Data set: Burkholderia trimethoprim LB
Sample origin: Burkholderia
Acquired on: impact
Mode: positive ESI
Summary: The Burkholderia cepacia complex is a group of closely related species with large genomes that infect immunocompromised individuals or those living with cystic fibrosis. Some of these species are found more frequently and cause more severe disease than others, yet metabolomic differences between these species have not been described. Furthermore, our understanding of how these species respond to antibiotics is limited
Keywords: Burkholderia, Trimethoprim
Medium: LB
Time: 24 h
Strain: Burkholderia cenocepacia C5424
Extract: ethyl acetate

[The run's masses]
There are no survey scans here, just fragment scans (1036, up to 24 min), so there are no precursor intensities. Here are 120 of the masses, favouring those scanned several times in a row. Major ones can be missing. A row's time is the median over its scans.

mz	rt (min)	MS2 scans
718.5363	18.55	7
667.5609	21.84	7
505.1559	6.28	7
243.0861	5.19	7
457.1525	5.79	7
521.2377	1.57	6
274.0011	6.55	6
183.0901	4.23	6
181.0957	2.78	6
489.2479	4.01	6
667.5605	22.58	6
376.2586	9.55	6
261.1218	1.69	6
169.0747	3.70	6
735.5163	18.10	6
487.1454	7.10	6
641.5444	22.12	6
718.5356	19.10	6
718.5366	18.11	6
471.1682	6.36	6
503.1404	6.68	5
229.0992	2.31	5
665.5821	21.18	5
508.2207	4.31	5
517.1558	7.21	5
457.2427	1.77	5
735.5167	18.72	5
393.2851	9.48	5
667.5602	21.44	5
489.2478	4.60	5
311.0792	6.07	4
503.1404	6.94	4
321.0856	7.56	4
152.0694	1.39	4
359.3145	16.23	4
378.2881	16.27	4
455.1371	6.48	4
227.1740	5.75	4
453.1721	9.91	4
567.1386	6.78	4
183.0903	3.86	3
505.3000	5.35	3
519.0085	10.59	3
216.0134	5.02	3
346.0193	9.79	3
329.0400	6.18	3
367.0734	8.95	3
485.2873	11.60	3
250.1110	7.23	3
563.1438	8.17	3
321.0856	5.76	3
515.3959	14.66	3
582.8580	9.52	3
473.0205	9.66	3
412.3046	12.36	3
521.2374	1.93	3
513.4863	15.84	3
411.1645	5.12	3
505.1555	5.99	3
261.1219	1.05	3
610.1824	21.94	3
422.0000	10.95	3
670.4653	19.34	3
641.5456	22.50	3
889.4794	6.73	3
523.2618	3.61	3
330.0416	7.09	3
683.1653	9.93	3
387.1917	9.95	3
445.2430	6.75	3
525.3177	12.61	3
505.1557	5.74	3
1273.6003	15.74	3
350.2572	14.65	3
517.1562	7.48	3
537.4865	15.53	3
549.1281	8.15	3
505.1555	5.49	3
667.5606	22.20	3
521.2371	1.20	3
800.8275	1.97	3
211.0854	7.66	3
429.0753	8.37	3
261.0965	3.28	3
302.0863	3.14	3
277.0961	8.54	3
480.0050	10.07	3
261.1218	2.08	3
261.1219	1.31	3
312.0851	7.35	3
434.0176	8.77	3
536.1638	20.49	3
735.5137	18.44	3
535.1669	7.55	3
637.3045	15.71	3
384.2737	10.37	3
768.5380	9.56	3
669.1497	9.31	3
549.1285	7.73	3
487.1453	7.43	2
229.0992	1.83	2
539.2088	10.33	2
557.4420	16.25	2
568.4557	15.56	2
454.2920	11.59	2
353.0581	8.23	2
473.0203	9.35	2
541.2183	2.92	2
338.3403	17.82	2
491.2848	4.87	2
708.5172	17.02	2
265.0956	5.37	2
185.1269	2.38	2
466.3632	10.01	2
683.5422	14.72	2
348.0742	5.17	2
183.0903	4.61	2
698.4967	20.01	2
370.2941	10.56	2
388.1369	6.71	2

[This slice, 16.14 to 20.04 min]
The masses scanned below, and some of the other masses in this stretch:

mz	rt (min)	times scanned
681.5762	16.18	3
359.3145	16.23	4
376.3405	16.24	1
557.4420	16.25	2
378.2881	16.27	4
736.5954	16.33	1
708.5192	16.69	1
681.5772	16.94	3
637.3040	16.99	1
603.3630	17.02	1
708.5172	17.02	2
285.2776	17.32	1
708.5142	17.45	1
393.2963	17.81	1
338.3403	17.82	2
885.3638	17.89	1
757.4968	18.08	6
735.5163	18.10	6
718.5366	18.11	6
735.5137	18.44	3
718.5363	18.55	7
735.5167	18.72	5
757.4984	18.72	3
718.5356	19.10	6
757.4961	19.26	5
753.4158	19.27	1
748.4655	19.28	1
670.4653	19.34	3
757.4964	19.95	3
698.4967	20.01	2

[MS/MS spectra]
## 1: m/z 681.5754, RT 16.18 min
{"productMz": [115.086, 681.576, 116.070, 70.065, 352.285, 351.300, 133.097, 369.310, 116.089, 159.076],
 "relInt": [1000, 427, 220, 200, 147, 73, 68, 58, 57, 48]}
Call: Tentatively CCCCCCCCCCCCCC(CC(=O)NC(CCCN)C(=O)O)OC(=O)CC(O)CCCCCCCC1CC1CCCCCC or a related isomer (C40H76N2O6, [M+H]+).
Fragment ions:
m/z 681.576 C40H77N2O6+ precursor
m/z 369.310 C21H41N2O3+
m/z 352.285 C21H38NO3+
m/z 351.300 C21H39N2O2+
m/z 159.076 C6H11N2O3+
m/z 133.097 C5H13N2O2+
m/z 116.070 C5H10NO2+
m/z 115.086 C5H11N2O+
m/z 70.065 C4H8N+

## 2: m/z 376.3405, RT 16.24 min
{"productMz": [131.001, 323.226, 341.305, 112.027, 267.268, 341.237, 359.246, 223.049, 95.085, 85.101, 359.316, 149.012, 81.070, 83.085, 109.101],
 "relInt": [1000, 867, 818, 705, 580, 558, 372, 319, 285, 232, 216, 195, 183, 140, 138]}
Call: The ion is C21H46NO4+. Some main peaks are unassigned, so the spectrum may be mixed.

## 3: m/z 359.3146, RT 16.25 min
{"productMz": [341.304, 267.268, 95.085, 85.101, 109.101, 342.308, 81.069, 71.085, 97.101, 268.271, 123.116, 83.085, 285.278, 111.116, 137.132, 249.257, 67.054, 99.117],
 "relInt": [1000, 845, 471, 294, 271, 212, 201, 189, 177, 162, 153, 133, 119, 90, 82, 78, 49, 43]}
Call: Tentative: MG 18:0 (C21H42O4, [M+H]+). Branching and the place of the chain on the backbone are not determined.
Fragment ions:
m/z 341.304 C21H41O3+ loss of H2O
m/z 285.278 C18H37O2+ loss of C3H6O2
m/z 267.268 C18H35O+ loss of C3H8O3
m/z 249.257 C18H33+
m/z 137.132 C10H17+
m/z 123.116 C9H15+
m/z 111.116 C8H15+
m/z 109.101 C8H13+
m/z 99.117 C7H15+
m/z 97.101 C7H13+
m/z 95.085 C7H11+
m/z 85.101 C6H13+
m/z 83.085 C6H11+
m/z 81.069 C6H9+
m/z 71.085 C5H11+
m/z 67.054 C5H7+

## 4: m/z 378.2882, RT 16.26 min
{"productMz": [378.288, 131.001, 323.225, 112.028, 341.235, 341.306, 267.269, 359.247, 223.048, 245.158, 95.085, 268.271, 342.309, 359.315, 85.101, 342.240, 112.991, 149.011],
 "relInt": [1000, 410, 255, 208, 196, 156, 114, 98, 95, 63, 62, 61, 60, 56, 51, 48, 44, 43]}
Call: Small ions: 95.085 C7H11+, 85.101 C6H13+. Formula: undetermined. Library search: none.

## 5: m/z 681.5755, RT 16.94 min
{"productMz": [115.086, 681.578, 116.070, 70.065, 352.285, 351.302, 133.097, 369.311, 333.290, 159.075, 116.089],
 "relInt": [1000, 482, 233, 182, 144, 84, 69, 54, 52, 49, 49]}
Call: Tentatively CCCCCCCCCCCCCC(CC(=O)NC(CCCN)C(=O)O)OC(=O)CC(O)CCCCCCCC1CC1CCCCCC or a related isomer (C40H76N2O6, [M+H]+).
Fragment ions:
m/z 681.578 C40H77N2O6+ precursor
m/z 352.285 C21H38NO3+
m/z 333.290 C21H37N2O+
m/z 159.075 C6H11N2O3+
m/z 133.097 C5H13N2O2+
m/z 116.070 C5H10NO2+
m/z 115.086 C5H11N2O+
m/z 70.065 C4H8N+

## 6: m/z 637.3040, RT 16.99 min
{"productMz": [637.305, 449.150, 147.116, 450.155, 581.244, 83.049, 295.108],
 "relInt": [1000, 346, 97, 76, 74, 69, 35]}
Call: Losses from the precursor: C4H8 to 581.244. Small ions: 147.116 C11H15+. Ranked ion formulas (unconfirmed): C29H49O15+ 0.46. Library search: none.

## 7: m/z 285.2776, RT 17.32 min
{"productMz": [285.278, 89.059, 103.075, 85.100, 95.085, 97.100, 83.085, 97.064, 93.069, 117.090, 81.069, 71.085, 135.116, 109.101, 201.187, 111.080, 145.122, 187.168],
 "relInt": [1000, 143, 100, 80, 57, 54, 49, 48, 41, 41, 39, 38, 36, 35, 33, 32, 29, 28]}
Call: Tentatively stearic acid, CCCCCCCCCCCCCCCCCC(=O)O or a related isomer (C18H36O2, [M+H]+).
Fragment ions:
m/z 285.278 C18H37O2+ precursor
m/z 187.168 C11H23O2+ loss of C7H14
m/z 145.122 C8H17O2+
m/z 135.116 C10H15+
m/z 117.090 C6H13O2+
m/z 111.080 C7H11O+
m/z 109.101 C8H13+
m/z 103.075 C5H11O2+
m/z 97.100 C7H13+
m/z 97.064 C6H9O+
m/z 95.085 C7H11+
m/z 93.069 C7H9+
m/z 85.100 C6H13+
m/z 83.085 C6H11+
m/z 81.069 C6H9+
m/z 71.085 C5H11+

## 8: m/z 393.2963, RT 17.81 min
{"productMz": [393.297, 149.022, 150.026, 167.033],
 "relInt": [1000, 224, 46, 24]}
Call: Ion C22H42NaO4+, likely [M+Na]+ of C22H42O4; structure open.

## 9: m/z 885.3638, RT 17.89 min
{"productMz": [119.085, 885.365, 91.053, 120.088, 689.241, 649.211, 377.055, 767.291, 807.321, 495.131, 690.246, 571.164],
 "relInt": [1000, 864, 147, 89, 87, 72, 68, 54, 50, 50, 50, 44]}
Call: [M+H]+ of C53H58O8P2; best candidate, uncertain: CC(C)(c1ccccc1)c1ccc(OP2(=O)OCC3(CO2)COP(=O)(Oc2ccc(C(C)(C)c4ccccc4)cc2C(C)(C)c2ccccc2)OC3)c(C(C)(C)c2ccccc2)c1. A better scan would help confirm this.
Candidates for C53H58O8P2 [M+H]+, with the chance of each:
CC(C)(c1ccccc1)c1ccc(OP2(=O)OCC3(CO2)COP(=O)(Oc2ccc(C(C)(C)c4ccccc4)cc2C(C)(C)c2ccccc2)OC3)c(C(C)(C)c2ccccc2)c1, p=0.52
not listed, p=0.48
Fragment ions:
m/z 885.365 C53H59O8P2+ precursor
m/z 807.321 C47H53O8P2+ loss of C6H6
m/z 119.085 C9H11+
m/z 91.053 C7H7+

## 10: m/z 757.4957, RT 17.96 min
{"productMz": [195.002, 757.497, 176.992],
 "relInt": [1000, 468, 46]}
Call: Ion C39H75NaO10P+, likely [M+Na]+ of C39H75O10P; structure open.
Fragment ions:
m/z 757.497 C39H75NaO10P+ precursor
m/z 195.002 C3H9NaO6P+
m/z 176.992 C3H7NaO5P+

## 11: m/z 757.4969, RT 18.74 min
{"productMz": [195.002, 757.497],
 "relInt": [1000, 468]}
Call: Ion C39H75NaO10P+, likely [M+Na]+ of C39H75O10P; structure open. Likely class: Glycerophospholipids.
Fragment ions:
m/z 757.497 C39H75NaO10P+ precursor
m/z 195.002 C3H9NaO6P+

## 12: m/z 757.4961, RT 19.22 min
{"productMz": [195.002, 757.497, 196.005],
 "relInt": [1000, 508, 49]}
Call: Ion C39H75NaO10P+, likely [M+Na]+ of C39H75O10P; structure open. Likely class: Glycerophospholipids.
Fragment ions:
m/z 757.497 C39H75NaO10P+ precursor
m/z 195.002 C3H9NaO6P+

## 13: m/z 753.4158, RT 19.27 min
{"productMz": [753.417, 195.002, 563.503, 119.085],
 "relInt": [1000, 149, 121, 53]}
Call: Reads as siloxane background ion. A better scan would help confirm this.

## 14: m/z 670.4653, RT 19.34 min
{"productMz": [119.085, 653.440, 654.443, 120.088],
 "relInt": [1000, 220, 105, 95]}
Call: Best ion formula, uncertain: C40H64NO7+.
Fragment ions:
m/z 653.440 C40H61O7+ loss of NH3
m/z 119.085 C9H11+

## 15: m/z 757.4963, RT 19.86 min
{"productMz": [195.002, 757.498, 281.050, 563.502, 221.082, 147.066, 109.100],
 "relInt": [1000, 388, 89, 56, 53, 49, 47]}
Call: Best ion formula, uncertain: C39H75NaO10P+.
Fragment ions:
m/z 757.498 C39H75NaO10P+ precursor
m/z 195.002 C3H9NaO6P+
m/z 147.066 C6H11O4+
m/z 109.100 C8H13+

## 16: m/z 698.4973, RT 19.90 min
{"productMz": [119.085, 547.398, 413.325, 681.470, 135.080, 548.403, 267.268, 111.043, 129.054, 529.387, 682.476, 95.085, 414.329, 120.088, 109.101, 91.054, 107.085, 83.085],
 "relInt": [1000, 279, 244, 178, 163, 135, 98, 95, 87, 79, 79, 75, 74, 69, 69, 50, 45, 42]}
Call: Best ion formula, uncertain: C42H68NO7+.
Candidates for C42H64O7 [M+NH4]+, with the chance of each:
CCCCCCCCCCCCCCCCCC(=O)OCC(O)C1OC(c2ccc(C)c(C)c2)OC2COC(c3ccc(C)c(C)c3)OC21, p=0.33
not listed, p=0.67
Fragment ions:
m/z 681.470 C42H65O7+ loss of NH3
m/z 547.398 C33H55O6+
m/z 529.387 C33H53O5+
m/z 413.325 C24H45O5+
m/z 267.268 C18H35O+
m/z 135.080 C9H11O+
m/z 129.054 C6H9O3+
m/z 119.085 C9H11+
m/z 111.043 C6H7O2+
m/z 109.101 C8H13+
m/z 107.085 C8H11+
m/z 95.085 C7H11+
m/z 91.054 C7H7+
m/z 83.085 C6H11+

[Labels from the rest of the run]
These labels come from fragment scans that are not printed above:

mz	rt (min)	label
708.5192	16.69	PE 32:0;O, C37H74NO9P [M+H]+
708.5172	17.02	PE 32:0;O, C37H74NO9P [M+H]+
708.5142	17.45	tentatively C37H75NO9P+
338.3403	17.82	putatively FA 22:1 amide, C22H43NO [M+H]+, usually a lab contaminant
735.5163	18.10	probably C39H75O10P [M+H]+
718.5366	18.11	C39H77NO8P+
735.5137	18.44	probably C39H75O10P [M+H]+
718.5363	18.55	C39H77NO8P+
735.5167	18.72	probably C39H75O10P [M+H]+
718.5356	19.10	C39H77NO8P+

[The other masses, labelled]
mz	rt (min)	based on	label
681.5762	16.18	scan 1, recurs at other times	tentatively CCCCCCCCCCCCCC(CC(=O)NC(CCCN)C(=O)O)OC(=O)CC(O)CCCCCCCC1CC1CCCCCC or an isomer, C40H76N2O6 [M+H]+ (perhaps background, or a peak's tail)
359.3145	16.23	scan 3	tentatively MG 18:0 or an isomer, C21H42O4 [M+H]+
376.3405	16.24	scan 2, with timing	probably [M+NH4]+ of the molecule that gives 359.3145 (tentatively MG 18:0 or an isomer)
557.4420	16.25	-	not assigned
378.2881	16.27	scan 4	not assigned
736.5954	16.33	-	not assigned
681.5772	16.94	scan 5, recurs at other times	tentatively CCCCCCCCCCCCCC(CC(=O)NC(CCCN)C(=O)O)OC(=O)CC(O)CCCCCCCC1CC1CCCCCC or an isomer, C40H76N2O6 [M+H]+ (perhaps background, or a peak's tail)
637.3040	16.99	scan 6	not assigned
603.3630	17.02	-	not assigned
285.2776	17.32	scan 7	tentatively stearic acid or an isomer, C18H36O2 [M+H]+
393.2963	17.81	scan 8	probably C22H42O4 [M+Na]+
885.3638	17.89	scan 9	tentatively CC(C)(c1ccccc1)c1ccc(OP2(=O)OCC3(CO2)COP(=O)(Oc2ccc(C(C)(C)c4ccccc4)cc2C(C)(C)c2ccccc2)OC3)c(C(C)(C)c2ccccc2)c1, C53H58O8P2 [M+H]+, usually a lab contaminant
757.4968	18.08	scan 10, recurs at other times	probably C39H75O10P [M+Na]+ (perhaps background, or a peak's tail)
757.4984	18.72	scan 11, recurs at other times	probably C39H75O10P [M+Na]+ (perhaps background, or a peak's tail)
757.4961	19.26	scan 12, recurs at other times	probably C39H75O10P [M+Na]+ (perhaps background, or a peak's tail)
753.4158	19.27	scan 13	probably a siloxane background ion
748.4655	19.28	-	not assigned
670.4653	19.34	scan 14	tentatively C40H64NO7+
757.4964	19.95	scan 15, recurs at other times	tentatively C39H75NaO10P+ (perhaps background, or a peak's tail)
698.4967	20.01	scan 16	tentatively C42H68NO7+

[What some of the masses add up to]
- At 16.23 min, 2 masses probably come from one molecule, tentatively MG 18:0 or an isomer (C21H42O4): 359.3145 [M+H]+ and 376.3405 [M+NH4]+.